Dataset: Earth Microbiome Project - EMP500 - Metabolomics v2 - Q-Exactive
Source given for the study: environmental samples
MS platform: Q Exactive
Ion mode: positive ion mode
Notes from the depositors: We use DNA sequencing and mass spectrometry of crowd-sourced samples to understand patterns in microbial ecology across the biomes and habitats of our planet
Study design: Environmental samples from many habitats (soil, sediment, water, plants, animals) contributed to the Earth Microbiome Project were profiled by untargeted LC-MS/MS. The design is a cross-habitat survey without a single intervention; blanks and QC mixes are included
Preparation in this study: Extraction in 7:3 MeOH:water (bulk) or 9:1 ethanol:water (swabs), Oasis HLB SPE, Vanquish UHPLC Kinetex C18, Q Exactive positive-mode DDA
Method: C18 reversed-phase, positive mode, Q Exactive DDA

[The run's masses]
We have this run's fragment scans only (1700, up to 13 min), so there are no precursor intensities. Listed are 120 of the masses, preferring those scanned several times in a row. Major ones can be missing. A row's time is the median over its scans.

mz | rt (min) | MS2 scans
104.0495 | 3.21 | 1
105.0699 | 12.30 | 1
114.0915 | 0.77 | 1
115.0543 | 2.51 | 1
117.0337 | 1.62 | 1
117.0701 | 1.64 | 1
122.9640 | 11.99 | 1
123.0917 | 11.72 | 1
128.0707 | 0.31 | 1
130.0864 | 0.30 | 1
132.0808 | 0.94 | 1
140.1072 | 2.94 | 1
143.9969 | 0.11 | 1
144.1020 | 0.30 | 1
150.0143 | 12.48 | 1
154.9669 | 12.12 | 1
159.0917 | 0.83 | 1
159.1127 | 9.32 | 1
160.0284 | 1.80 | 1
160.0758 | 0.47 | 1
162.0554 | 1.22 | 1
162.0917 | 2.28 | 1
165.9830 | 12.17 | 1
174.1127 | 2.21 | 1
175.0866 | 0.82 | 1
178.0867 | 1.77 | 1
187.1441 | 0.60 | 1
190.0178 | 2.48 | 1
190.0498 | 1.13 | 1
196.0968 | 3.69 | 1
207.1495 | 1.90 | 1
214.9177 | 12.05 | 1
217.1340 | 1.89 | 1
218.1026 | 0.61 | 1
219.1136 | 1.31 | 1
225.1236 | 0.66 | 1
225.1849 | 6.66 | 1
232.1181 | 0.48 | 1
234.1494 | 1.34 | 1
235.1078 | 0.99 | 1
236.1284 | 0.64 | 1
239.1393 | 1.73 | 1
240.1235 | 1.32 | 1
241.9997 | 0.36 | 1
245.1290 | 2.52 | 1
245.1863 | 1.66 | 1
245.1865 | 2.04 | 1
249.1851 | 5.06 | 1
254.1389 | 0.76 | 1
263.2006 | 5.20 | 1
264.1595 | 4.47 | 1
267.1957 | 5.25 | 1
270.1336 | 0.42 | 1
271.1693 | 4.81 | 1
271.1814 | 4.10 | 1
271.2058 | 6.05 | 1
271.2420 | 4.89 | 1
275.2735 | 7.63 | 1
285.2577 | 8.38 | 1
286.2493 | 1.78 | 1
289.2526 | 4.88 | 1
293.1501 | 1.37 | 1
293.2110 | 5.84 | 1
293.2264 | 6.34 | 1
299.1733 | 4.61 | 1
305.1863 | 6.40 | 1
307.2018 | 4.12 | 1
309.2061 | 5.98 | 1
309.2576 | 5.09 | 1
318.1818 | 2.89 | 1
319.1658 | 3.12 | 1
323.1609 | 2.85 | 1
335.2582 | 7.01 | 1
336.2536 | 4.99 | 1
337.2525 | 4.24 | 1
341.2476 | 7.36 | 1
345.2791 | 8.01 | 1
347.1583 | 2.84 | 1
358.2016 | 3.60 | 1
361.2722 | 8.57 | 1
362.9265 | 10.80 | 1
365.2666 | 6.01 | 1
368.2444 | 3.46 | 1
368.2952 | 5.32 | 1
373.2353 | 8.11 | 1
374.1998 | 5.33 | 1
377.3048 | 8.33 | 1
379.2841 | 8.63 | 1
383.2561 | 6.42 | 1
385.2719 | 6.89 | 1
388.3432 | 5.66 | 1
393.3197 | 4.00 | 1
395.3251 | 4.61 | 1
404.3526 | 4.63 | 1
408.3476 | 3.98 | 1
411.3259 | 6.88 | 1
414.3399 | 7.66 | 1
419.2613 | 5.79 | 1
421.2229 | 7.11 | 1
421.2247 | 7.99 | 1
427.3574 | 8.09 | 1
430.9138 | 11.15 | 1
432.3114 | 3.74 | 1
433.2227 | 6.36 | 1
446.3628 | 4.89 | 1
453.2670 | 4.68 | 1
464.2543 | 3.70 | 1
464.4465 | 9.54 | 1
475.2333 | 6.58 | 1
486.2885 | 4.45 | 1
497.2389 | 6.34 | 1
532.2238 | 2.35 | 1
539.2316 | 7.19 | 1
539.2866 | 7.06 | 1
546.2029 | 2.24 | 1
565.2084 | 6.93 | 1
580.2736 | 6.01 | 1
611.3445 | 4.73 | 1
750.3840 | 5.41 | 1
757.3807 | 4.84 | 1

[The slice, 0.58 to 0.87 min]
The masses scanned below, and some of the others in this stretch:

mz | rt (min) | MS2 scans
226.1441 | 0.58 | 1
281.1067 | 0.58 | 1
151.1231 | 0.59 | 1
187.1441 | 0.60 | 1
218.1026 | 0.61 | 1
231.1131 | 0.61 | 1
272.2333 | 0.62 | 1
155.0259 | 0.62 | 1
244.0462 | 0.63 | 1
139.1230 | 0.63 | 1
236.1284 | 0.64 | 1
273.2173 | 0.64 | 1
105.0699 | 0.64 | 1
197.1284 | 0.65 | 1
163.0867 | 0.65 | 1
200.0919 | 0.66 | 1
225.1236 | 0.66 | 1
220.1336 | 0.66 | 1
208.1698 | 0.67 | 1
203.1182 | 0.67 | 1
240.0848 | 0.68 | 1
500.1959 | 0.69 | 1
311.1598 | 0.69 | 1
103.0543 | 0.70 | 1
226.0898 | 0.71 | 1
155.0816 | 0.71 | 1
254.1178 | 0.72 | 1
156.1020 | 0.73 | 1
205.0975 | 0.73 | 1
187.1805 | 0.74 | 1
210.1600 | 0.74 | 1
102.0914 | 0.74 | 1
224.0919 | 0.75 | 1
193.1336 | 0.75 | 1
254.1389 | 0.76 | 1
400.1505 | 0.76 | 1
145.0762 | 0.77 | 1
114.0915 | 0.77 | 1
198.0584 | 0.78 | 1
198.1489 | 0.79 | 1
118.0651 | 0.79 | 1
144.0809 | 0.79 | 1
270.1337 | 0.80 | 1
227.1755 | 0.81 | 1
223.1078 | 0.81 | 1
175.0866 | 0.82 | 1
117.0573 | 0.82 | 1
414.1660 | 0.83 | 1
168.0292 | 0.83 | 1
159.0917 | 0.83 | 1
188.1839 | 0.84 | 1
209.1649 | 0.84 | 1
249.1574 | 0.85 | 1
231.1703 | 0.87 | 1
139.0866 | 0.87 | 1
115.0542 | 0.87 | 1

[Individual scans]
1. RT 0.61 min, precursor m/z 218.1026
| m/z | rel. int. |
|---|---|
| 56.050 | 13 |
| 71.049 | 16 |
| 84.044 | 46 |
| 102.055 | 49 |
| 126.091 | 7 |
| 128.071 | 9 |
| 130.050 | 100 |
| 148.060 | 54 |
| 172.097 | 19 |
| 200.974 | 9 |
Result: Ion C9H16NO5+, likely [M+H]+ of C9H15NO5; structure open. Estimated probability 0.96. Class: Carboxylic acids and derivatives.
Peaks: 56.050 C3H6N+; 71.049 C4H7O+; 84.044 C4H6NO+; 102.055 C4H8NO2+; 126.091 C7H12NO+ (C2H4O4 lost); 128.071 C6H10NO2+ (C3H6O3 lost); 130.050 C5H8NO3+ (C4H8O2 lost); 148.060 C5H10NO4+ (C4H6O lost); 172.097 C8H14NO3+ (CH2O2 lost)
Ranked candidates for C9H15NO5 [M+H]+: 2-(butanoylamino)pentanedioic acid, CCCC(=O)NC(CCC(=O)O)C(=O)O (42%); none of these (58%)

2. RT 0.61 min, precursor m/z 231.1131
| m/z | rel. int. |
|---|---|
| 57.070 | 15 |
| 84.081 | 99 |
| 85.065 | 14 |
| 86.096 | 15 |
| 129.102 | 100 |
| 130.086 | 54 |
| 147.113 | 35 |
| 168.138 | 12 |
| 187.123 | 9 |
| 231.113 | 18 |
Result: Ion formula probably C13H15N2O2+. This scan alone may not settle the call.

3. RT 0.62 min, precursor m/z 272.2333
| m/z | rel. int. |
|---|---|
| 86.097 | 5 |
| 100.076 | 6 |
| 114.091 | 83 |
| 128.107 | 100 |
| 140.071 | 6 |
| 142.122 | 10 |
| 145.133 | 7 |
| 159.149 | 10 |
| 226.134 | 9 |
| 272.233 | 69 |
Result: Composition C14H30N3O2+; not identified further. Estimated probability 0.98.
Peaks: 86.097 C5H12N+; 100.076 C5H10NO+; 114.091 C6H12NO+; 128.107 C7H14NO+; 140.071 C7H10NO2+; 142.122 C8H16NO+; 145.133 C7H17N2O+; 159.149 C8H19N2O+; 272.233 C14H30N3O2+ precursor

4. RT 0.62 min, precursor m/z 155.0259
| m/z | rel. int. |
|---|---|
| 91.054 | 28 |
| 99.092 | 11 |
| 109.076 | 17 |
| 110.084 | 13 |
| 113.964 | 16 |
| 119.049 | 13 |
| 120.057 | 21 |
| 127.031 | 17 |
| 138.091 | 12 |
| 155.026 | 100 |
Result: Losses from the precursor: CO to 127.031, HCl to 119.049. Low-mass fragments fit 91.054 C7H7+. Commonly read as 91.054 (benzyl or tropylium), though other structures fit.

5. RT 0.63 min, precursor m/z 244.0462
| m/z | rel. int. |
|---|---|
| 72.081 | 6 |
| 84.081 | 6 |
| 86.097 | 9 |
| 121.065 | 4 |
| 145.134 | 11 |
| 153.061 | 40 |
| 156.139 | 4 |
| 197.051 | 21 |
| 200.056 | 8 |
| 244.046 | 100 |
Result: Tentative formulas, best first: C10H14NO2S2+, score 0.67. Top candidate: [M+H]+ of C10H13NO2S2. Assuming C10H14NO2S2+: peaks explained: 200.056 C9H14NS2+, 121.065 C8H9O+, 84.081 C5H10N+, 72.081 C4H10N+. Losses from the precursor: CO2 to 200.056.

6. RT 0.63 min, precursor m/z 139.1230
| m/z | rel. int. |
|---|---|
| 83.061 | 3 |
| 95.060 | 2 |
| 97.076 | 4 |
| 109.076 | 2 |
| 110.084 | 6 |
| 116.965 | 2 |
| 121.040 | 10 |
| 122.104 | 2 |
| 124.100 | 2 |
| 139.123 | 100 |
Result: Composition C8H15N2+; not identified further.

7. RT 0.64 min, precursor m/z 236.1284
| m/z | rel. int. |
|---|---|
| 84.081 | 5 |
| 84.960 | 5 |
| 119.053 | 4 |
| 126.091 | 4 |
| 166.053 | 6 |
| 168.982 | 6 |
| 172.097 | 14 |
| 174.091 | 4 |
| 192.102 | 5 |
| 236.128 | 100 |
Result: Ion formula probably C13H18NO3+. Estimated probability 0.85.
Peaks: 84.081 C5H10N+; 126.091 C7H12NO+; 172.097 C8H14NO3+ (C5H4 lost); 174.091 C11H12NO+ (C2H6O2 lost); 192.102 C11H14NO2+ (C2H4O lost); 236.128 C13H18NO3+ precursor

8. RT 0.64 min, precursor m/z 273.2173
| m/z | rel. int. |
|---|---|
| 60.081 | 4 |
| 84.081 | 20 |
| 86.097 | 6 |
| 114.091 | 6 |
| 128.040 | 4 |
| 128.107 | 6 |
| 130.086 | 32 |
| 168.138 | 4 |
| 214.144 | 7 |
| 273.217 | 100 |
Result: Composition C14H29N2O3+; not identified further. Estimated probability 0.99. Class: Carboxylic acids and derivatives.
Peaks: 60.081 C3H10N+; 84.081 C5H10N+; 86.097 C5H12N+; 114.091 C6H12NO+; 128.107 C7H14NO+; 130.086 C6H12NO2+; 168.138 C10H18NO+; 214.144 C11H20NO3+ (C3H9N lost); 273.217 C14H29N2O3+ precursor

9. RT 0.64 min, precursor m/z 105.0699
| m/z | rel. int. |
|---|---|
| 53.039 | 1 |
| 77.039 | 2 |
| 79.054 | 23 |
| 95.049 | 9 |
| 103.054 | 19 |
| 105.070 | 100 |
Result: Composition C8H9+; not identified further.

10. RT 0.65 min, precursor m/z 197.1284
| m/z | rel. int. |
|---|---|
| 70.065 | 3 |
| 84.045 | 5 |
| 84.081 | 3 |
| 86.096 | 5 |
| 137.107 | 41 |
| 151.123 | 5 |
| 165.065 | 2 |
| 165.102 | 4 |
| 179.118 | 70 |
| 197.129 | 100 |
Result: Composition C10H17N2O2+; not identified further. Estimated probability 1.00.
Peaks: 84.045 C4H6NO+; 84.081 C5H10N+; 86.096 C5H12N+; 137.107 C8H13N2+ (C2H4O2 lost); 151.123 C9H15N2+ (CH2O2 lost); 165.102 C9H13N2O+ (CH4O lost); 179.118 C10H15N2O+ (H2O lost); 197.129 C10H17N2O2+ precursor

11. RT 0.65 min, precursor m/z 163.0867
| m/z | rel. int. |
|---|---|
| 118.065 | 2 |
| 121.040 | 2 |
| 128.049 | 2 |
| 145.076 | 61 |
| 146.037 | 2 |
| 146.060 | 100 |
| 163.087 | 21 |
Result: Composition C9H11N2O+; not identified further. Estimated probability 1.00.
Peaks: 145.076 C9H9N2+ (H2O lost); 146.060 C9H8NO+ (NH3 lost); 163.087 C9H11N2O+ precursor

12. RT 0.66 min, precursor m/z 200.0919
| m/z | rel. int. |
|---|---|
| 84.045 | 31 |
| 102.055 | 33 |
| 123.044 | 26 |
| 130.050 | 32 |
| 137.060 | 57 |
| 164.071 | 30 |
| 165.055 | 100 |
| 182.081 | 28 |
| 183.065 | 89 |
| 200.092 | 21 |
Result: Composition C9H14NO4+; not identified further. Estimated probability 0.99.
Peaks: 84.045 C4H6NO+; 102.055 C4H8NO2+ (C5H6O2 lost); 123.044 C7H7O2+ (C2H7NO2 lost); 130.050 C5H8NO3+ (C4H6O lost); 137.060 C8H9O2+ (CH5NO2 lost); 164.071 C9H10NO2+ (2 H2O lost); 165.055 C9H9O3+ (H2O + NH3 lost); 182.081 C9H12NO3+ (H2O lost); 183.065 C9H11O4+ (NH3 lost); 200.092 C9H14NO4+ precursor

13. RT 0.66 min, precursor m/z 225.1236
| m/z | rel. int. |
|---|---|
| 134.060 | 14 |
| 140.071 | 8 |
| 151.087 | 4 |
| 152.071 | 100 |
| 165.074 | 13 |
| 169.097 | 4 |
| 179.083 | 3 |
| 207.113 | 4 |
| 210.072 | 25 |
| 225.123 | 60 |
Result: Ion C11H17N2O3+, likely [M+H]+ of C11H16N2O3; structure open. Estimated probability 0.94. Class: Pyridines and derivatives.
Peaks: 134.060 C8H8NO+ (C3H9NO2 lost); 140.071 C7H10NO2+ (C4H7NO lost); 152.071 C8H10NO2+ (C3H7NO lost); 169.097 C8H13N2O2+ (C3H4O lost); 225.123 C11H17N2O3+ precursor
Ranked candidates for C11H16N2O3 [M+H]+: CCC(=O)NCc1c(CO)cnc(C)c1O (24%); none of these (76%)

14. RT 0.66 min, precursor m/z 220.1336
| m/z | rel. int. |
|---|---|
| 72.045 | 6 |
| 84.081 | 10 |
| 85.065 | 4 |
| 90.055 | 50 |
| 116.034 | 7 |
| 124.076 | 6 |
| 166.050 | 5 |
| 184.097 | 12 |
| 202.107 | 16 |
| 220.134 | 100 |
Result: Ion C13H18NO2+, likely [M+H]+ of C13H17NO2; structure open. This scan alone may not settle the call. Estimated probability 0.81.
Peaks: 72.045 C3H6NO+; 84.081 C5H10N+; 85.065 C5H9O+; 90.055 C3H8NO2+; 124.076 C7H10NO+ (C6H8O lost); 220.134 C13H18NO2+ precursor
Ranked candidates for C13H17NO2 [M+H]+: alminoprofen, C=C(C)CNc1ccc(C(C)C(=O)O)cc1 (27%); Pethidinic acid, CN1CCC(C(=O)O)(c2ccccc2)CC1 (6%); none of these (67%)

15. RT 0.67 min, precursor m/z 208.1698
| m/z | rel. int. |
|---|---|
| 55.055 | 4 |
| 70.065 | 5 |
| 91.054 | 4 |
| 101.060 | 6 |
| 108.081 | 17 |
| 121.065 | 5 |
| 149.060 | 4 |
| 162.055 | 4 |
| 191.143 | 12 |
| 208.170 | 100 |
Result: Ion C13H22NO+, likely [M+H]+ of C13H21NO; structure open. Estimated probability 0.74.
Peaks: 55.055 C4H7+; 70.065 C4H8N+; 91.054 C7H7+; 108.081 C7H10N+; 121.065 C8H9O+ (C5H13N lost); 191.143 C13H19O+ (NH3 lost); 208.170 C13H22NO+ precursor

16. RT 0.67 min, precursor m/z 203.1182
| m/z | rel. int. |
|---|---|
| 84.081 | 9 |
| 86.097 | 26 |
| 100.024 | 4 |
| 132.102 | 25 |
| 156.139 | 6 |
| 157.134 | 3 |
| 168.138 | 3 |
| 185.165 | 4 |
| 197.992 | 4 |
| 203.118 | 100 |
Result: Ion formula probably C12H15N2O+.

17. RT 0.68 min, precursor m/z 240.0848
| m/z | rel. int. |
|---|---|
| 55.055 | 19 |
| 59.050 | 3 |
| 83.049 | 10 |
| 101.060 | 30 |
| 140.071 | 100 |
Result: Appears at about the same time as scan 1, and the two masses fit one molecule, C9H15NO5, as [M+H]+ there and [M+Na]+ here. Going by this scan only: Low-mass fragments fit 140.071 C7H10NO2+, 101.060 C5H9O2+, 83.049 C5H7O+, 55.055 C4H7+.

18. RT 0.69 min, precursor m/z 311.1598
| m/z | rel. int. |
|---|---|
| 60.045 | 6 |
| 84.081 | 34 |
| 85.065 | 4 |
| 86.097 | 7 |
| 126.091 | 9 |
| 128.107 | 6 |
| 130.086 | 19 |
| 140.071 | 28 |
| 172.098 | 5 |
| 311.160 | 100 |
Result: Ion C15H23N2O5+, likely [M+H]+ of C15H22N2O5; structure open. Estimated probability 0.77. Class: Carboxylic acids and derivatives.
Peaks: 60.045 C2H6NO+; 84.081 C5H10N+; 85.065 C5H9O+; 86.097 C5H12N+; 126.091 C7H12NO+; 128.107 C7H14NO+; 130.086 C6H12NO2+; 140.071 C7H10NO2+; 311.160 C15H23N2O5+ precursor

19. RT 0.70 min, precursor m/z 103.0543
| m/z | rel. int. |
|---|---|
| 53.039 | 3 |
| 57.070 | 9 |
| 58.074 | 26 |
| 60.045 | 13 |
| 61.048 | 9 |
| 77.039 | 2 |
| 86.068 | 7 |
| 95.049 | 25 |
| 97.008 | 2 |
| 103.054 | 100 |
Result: Composition C8H7+; not identified further. This scan alone may not settle the call.

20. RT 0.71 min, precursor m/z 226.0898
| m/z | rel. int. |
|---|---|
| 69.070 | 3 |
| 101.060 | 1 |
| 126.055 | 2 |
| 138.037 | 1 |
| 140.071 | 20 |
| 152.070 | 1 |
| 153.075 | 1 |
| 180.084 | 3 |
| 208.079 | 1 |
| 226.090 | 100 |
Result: Formula C11H15NO2S ([M+H]+), rings plus double bonds: 5. No structure assigned.
Peaks: 69.070 C5H9+; 126.055 C6H8NO2+; 138.037 C7H8NS+ (C4H8O2 lost); 140.071 C7H10NO2+ (C4H6S lost); 180.084 C10H14NS+ (CH2O2 lost); 208.079 C11H14NOS+ (H2O lost); 226.090 C11H16NO2S+ precursor

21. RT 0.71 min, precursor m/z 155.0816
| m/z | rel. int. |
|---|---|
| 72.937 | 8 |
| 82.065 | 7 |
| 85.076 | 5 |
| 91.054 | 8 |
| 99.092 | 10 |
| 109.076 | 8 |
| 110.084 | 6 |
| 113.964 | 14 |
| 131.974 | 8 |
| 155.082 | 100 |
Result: Ion C7H11N2O2+, likely [M+H]+ of C7H10N2O2; structure open.

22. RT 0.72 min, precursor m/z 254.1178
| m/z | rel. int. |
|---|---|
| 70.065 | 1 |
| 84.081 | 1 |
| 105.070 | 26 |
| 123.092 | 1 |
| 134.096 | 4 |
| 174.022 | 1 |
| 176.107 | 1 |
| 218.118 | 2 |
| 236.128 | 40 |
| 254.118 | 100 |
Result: Low-mass fragments fit 134.096 C9H12N+, 105.070 C8H9+.

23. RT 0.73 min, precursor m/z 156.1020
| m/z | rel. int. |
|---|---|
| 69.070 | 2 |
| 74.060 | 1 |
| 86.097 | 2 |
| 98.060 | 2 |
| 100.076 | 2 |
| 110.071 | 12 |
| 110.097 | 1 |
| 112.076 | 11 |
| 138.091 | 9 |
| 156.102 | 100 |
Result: Composition C8H14NO2+; not identified further. Estimated probability 0.98.
Peaks: 69.070 C5H9+ (C3H5NO2 lost); 74.060 C3H8NO+ (C5H6O lost); 86.097 C5H12N+ (C3H2O2 lost); 98.060 C5H8NO+ (C3H6O lost); 100.076 C5H10NO+ (C3H4O lost); 110.097 C7H12N+ (CH2O2 lost); 112.076 C6H10NO+ (C2H4O lost); 138.091 C8H12NO+ (H2O lost); 156.102 C8H14NO2+ precursor

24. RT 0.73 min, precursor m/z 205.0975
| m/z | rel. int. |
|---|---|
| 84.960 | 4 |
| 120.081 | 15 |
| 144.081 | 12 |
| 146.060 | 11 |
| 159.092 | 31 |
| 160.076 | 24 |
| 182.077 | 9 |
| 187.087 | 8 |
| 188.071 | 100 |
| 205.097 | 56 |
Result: Ion C11H13N2O2+, likely [M+H]+ of C11H12N2O2; structure open. Estimated probability 0.77.
Peaks: 120.081 C8H10N+ (C3H3NO2 lost); 144.081 C10H10N+ (CH3NO2 lost); 146.060 C9H8NO+ (C2H5NO lost); 159.092 C10H11N2+ (CH2O2 lost); 160.076 C10H10NO+ (CH3NO lost); 187.087 C11H11N2O+ (H2O lost); 188.071 C11H10NO2+ (NH3 lost); 205.097 C11H13N2O2+ precursor
Ranked candidates for C11H12N2O2 [M+H]+: 2-(1H-indol-3-ylmethylamino)acetic acid, O=C(O)CNCc1c[nH]c2ccccc12 (11%); N-[2-(5-hydroxy-1H-indol-3-yl)ethyl]formamide, O=CNCCc1c[nH]c2ccc(O)cc12 (in silico) (7%); Tryptophan, NC(Cc1c[nH]c2ccccc12)C(=O)O (4%); none of these (78%)

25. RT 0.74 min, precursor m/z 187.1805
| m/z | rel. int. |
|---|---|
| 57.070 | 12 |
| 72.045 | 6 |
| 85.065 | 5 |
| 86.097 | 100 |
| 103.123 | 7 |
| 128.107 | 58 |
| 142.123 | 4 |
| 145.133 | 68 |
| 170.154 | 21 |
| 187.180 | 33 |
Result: Ion C10H23N2O+, likely [M+H]+ of C10H22N2O; structure open. Estimated probability 0.97.
Peaks: 57.070 C4H9+; 72.045 C3H6NO+; 85.065 C5H9O+; 86.097 C5H12N+; 103.123 C5H15N2+ (C5H8O lost); 128.107 C7H14NO+ (C3H9N lost); 145.133 C7H17N2O+ (C3H6 lost); 170.154 C10H20NO+ (NH3 lost); 187.180 C10H23N2O+ precursor

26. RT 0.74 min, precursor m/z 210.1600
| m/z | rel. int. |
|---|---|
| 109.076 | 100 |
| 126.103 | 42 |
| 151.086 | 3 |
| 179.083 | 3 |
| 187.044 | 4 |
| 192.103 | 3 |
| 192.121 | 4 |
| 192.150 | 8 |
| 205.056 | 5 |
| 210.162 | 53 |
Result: Level 3: related to the [M+H]+ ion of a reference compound, CCCCC(=O)NCCc1c[nH]cn1, with +CH2 (+14.0157 Da). (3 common, 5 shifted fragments) Formula C11H19N3O, [M+H]+. Probably one more CH2 (methylated form or homolog); the site is not known. The formula is firmer than the structure.
Peaks: 109.076 C6H9N2+; 126.103 C6H12N3+ (C5H8O lost); 192.150 C11H18N3+ (H2O lost); 210.162 C11H20N3O+ precursor

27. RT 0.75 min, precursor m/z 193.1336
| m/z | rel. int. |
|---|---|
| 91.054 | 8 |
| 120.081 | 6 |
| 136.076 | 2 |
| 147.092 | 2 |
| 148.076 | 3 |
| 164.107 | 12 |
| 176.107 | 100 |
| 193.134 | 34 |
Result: Ion C11H17N2O+, likely [M+H]+ of C11H16N2O; structure open. Estimated probability 0.97.
Peaks: 91.054 C7H7+; 120.081 C8H10N+ (C3H7NO lost); 164.107 C10H14NO+ (CH3N lost); 176.107 C11H14NO+ (NH3 lost); 193.134 C11H17N2O+ precursor
Ranked candidates for C11H16N2O [M+H]+: N-(3-aminopropyl)-2-phenylacetamide, NCCCNC(=O)Cc1ccccc1 (in silico) (18%); none of these (82%)

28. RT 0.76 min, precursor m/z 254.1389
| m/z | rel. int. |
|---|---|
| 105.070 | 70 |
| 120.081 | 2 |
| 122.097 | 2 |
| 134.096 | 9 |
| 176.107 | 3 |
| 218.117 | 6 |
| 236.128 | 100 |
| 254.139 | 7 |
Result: Ion C13H20NO4+, likely [M+H]+ of C13H19NO4; structure open. Estimated probability 0.98. Class: Benzene and substituted derivatives.
Peaks: 105.070 C8H9+; 134.096 C9H12N+; 218.117 C13H16NO2+ (2 H2O lost); 236.128 C13H18NO3+ (H2O lost); 254.139 C13H20NO4+ precursor

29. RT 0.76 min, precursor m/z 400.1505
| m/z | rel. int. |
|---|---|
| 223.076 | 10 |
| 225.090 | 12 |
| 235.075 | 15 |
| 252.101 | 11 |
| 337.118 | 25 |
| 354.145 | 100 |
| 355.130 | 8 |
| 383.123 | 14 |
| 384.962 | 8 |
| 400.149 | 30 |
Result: Ion C20H22N3O6+, likely [M+H]+ of C20H21N3O6; structure open. Estimated probability 0.90. Class: Carboxylic acids and derivatives.
Peaks: 223.076 C15H11O2+; 225.090 C13H11N3O+•; 235.075 C16H11O2+; 252.101 C16H14NO2+; 337.118 C19H17N2O4+ (CH5NO2 lost); 354.145 C19H20N3O4+ (CH2O2 lost); 383.123 C20H19N2O6+ (NH3 lost); 400.149 C20H22N3O6+ precursor
Ranked candidates for C20H21N3O6 [M+H]+: NC(Cc1ccc(O)c(-c2cc(CC3NC(=O)CNC3=O)ccc2O)c1)C(=O)O (in silico) (6%); NC1Cc2ccc(O)c(c2)Oc2ccc(cc2)CC(C(=O)O)NC(=O)CNC1=O (in silico) (4%); CC1NC(=O)C(N)c2ccc(O)c(c2)-c2cc(ccc2O)CC(C(=O)O)NC1=O (4%); none of these (86%)

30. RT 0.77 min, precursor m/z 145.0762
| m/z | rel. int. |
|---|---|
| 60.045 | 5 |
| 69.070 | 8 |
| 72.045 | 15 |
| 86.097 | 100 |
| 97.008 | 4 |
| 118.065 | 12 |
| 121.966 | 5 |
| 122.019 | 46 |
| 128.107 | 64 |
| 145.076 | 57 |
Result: Ion formula probably C9H9N2+. May be an in-source fragment. Much of the strong signal is not assigned to this ion.

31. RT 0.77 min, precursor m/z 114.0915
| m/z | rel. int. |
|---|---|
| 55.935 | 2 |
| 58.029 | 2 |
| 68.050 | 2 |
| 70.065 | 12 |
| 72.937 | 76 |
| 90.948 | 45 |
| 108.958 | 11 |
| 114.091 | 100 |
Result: Ion formula probably C6H12NO+. Much of the strong signal is not assigned to this ion.

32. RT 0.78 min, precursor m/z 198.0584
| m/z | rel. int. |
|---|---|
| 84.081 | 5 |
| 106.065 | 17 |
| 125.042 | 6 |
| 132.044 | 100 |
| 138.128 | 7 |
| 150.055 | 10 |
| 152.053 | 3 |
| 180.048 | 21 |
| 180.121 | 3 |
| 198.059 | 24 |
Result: Ion formula probably C9H12NO2S+. Estimated probability 0.60.
Peaks: 84.081 C5H10N+; 106.065 C7H8N+ (C2H4O2S lost); 125.042 C7H9S+ (C2H3NO2 lost); 132.044 C8H6NO+; 150.055 C8H8NO2+ (CH4S lost); 180.048 C9H10NOS+ (H2O lost); 198.059 C9H12NO2S+ precursor

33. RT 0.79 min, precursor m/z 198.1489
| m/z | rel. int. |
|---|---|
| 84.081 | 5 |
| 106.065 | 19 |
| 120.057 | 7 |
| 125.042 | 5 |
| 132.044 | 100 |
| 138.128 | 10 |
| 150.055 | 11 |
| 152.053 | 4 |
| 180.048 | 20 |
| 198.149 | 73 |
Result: Ion formula probably C11H20NO2+. Much of the strong signal is not assigned to this ion.

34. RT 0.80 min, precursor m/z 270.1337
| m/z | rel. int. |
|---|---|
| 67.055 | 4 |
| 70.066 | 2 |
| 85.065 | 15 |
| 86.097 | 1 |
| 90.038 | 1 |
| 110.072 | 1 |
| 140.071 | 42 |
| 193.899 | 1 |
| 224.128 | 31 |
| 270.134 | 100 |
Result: Ion formula probably C13H20NO5+. Estimated probability 0.82.
Peaks: 67.055 C5H7+; 70.066 C4H8N+; 85.065 C5H9O+; 140.071 C7H10NO2+; 224.128 C12H18NO3+ (CH2O2 lost); 270.134 C13H20NO5+ precursor

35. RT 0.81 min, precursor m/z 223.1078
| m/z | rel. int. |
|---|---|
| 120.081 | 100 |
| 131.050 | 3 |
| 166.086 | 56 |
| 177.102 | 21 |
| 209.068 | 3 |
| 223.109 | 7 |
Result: [M+H]+, C11H14N2O3, NCC(=O)NC(Cc1ccccc1)C(=O)O, Glycyl-L-phenylalanine [level 2]. Compound class: Carboxylic acids and derivatives.
Peaks: 120.081 C8H10N+ phenylalanine immonium; 131.050 C9H7O+ (C2H8N2O2 lost); 166.086 C9H12NO2+ (C2H3NO lost); 177.102 C10H13N2O+ (CH2O2 lost); 223.109 C11H15N2O3+ precursor

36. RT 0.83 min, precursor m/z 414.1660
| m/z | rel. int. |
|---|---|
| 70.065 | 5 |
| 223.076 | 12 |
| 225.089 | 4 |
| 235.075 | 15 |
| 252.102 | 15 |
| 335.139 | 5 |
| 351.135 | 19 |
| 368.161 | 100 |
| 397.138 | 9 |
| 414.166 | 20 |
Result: Ion C21H24N3O6+, likely [M+H]+ of C21H23N3O6; structure open. Estimated probability 0.94.
Peaks: 70.065 C4H8N+; 223.076 C15H11O2+; 235.075 C16H11O2+; 252.102 C16H14NO2+; 335.139 C20H19N2O3+ (CH5NO3 lost); 351.135 C20H19N2O4+ (CH5NO2 lost); 368.161 C20H22N3O4+ (CH2O2 lost); 397.138 C21H21N2O6+ (NH3 lost); 414.166 C21H24N3O6+ precursor

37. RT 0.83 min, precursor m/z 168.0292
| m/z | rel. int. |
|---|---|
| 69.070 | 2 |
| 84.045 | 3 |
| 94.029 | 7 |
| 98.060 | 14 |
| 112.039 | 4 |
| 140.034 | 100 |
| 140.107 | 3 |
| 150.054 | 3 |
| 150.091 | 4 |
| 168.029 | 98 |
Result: [M+H]+ of C7H5NO4; a weak lead is 2,6-Pyridinedicarboxylic acid, O=C(O)c1cccc(C(=O)O)n1 or something close to it. Estimated probability 0.60. Class: Pyridines and derivatives. This scan alone may not settle the call.
Peaks: 94.029 C5H4NO+ (C2H2O3 lost); 140.034 C6H6NO3+ (CO lost); 168.029 C7H6NO4+ precursor
Ranked candidates for C7H5NO4 [M+H]+: 2,6-Pyridinedicarboxylic acid, O=C(O)c1cccc(C(=O)O)n1 (47%); 6-formyl-5-hydroxypyridine-2-carboxylic acid, O=Cc1nc(C(=O)O)ccc1O (4%); 6-formyl-4-oxo-1H-pyridine-2-carboxylic acid, O=Cc1cc(=O)cc(C(=O)O)[nH]1 (3%); none of these (46%)

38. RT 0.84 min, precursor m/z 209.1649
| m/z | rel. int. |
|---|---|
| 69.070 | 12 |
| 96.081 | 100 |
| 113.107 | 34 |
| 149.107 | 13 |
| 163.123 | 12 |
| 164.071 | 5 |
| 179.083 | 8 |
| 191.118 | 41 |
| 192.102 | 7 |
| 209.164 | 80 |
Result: Composition C12H21N2O+; not identified further. Estimated probability 0.96.
Peaks: 69.070 C5H9+; 96.081 C6H10N+; 113.107 C6H13N2+ (C6H8O lost); 149.107 C9H13N2+ (C3H8O lost); 163.123 C10H15N2+ (C2H6O lost); 209.164 C12H21N2O+ precursor

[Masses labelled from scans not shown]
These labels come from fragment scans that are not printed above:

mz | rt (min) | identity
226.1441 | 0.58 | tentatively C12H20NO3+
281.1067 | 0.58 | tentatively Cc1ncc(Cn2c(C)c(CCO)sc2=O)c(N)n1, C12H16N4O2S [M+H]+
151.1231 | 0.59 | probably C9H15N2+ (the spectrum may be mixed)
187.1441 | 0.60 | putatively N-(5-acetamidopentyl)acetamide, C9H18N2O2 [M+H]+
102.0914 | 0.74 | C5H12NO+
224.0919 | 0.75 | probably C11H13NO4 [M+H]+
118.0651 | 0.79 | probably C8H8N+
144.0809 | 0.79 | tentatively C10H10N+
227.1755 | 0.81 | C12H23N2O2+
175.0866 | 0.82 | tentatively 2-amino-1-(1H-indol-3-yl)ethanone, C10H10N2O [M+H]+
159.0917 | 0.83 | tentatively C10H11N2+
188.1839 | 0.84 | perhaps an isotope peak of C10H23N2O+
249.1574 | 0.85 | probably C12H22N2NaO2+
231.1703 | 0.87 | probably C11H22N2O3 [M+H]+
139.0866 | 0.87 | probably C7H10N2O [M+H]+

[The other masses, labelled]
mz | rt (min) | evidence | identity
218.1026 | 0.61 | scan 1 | probably C9H15NO5 [M+H]+
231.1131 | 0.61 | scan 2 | tentatively C13H15N2O2+
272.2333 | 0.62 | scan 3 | C14H30N3O2+
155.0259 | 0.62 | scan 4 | unknown
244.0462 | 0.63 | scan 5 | unknown
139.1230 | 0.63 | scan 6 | probably C8H15N2+
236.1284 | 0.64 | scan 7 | tentatively C13H18NO3+
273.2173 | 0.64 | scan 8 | C14H29N2O3+
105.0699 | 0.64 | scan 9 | probably C8H9+
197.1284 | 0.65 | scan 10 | C10H17N2O2+
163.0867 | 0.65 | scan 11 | C9H11N2O+
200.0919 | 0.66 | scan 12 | C9H14NO4+
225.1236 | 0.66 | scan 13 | probably C11H16N2O3 [M+H]+
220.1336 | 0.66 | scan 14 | probably C13H17NO2 [M+H]+
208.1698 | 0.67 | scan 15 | probably C13H21NO [M+H]+
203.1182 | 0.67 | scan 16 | tentatively C12H15N2O+
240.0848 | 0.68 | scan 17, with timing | probably [M+Na]+ of the molecule that gives 218.1026 (C9H15NO5)
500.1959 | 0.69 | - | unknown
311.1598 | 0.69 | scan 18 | probably C15H22N2O5 [M+H]+
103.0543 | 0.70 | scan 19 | probably C8H7+
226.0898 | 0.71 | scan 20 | probably C11H15NO2S [M+H]+
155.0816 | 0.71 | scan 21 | probably C7H10N2O2 [M+H]+
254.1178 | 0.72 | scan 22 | unknown
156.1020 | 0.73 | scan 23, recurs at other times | C8H14NO2+ (perhaps background, or a peak's tail)
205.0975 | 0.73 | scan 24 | probably C11H12N2O2 [M+H]+
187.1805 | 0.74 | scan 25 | probably C10H22N2O [M+H]+
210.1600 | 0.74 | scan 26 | probably C11H19N3O [M+H]+
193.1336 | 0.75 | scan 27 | probably C11H16N2O [M+H]+
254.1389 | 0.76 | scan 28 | probably C13H19NO4 [M+H]+
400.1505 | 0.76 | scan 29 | probably C20H21N3O6 [M+H]+
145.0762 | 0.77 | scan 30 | tentatively C9H9N2+ (the spectrum may be mixed)
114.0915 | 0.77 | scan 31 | tentatively C6H12NO+ (the spectrum may be mixed)
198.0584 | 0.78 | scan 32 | tentatively C9H12NO2S+
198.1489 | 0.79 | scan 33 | tentatively C11H20NO2+ (the spectrum may be mixed)
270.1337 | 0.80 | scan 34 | tentatively C13H20NO5+
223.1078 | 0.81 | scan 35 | putatively Glycyl-L-phenylalanine, C11H14N2O3 [M+H]+
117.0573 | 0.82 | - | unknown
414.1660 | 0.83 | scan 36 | probably C21H23N3O6 [M+H]+
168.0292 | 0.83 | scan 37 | tentatively 2,6-Pyridinedicarboxylic acid or an isomer, C7H5NO4 [M+H]+
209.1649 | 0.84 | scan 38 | C12H21N2O+
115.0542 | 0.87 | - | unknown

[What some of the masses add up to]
- At 0.61 min, 2 masses probably come from one molecule, C9H15NO5: 218.1026 [M+H]+ and 240.0848 [M+Na]+.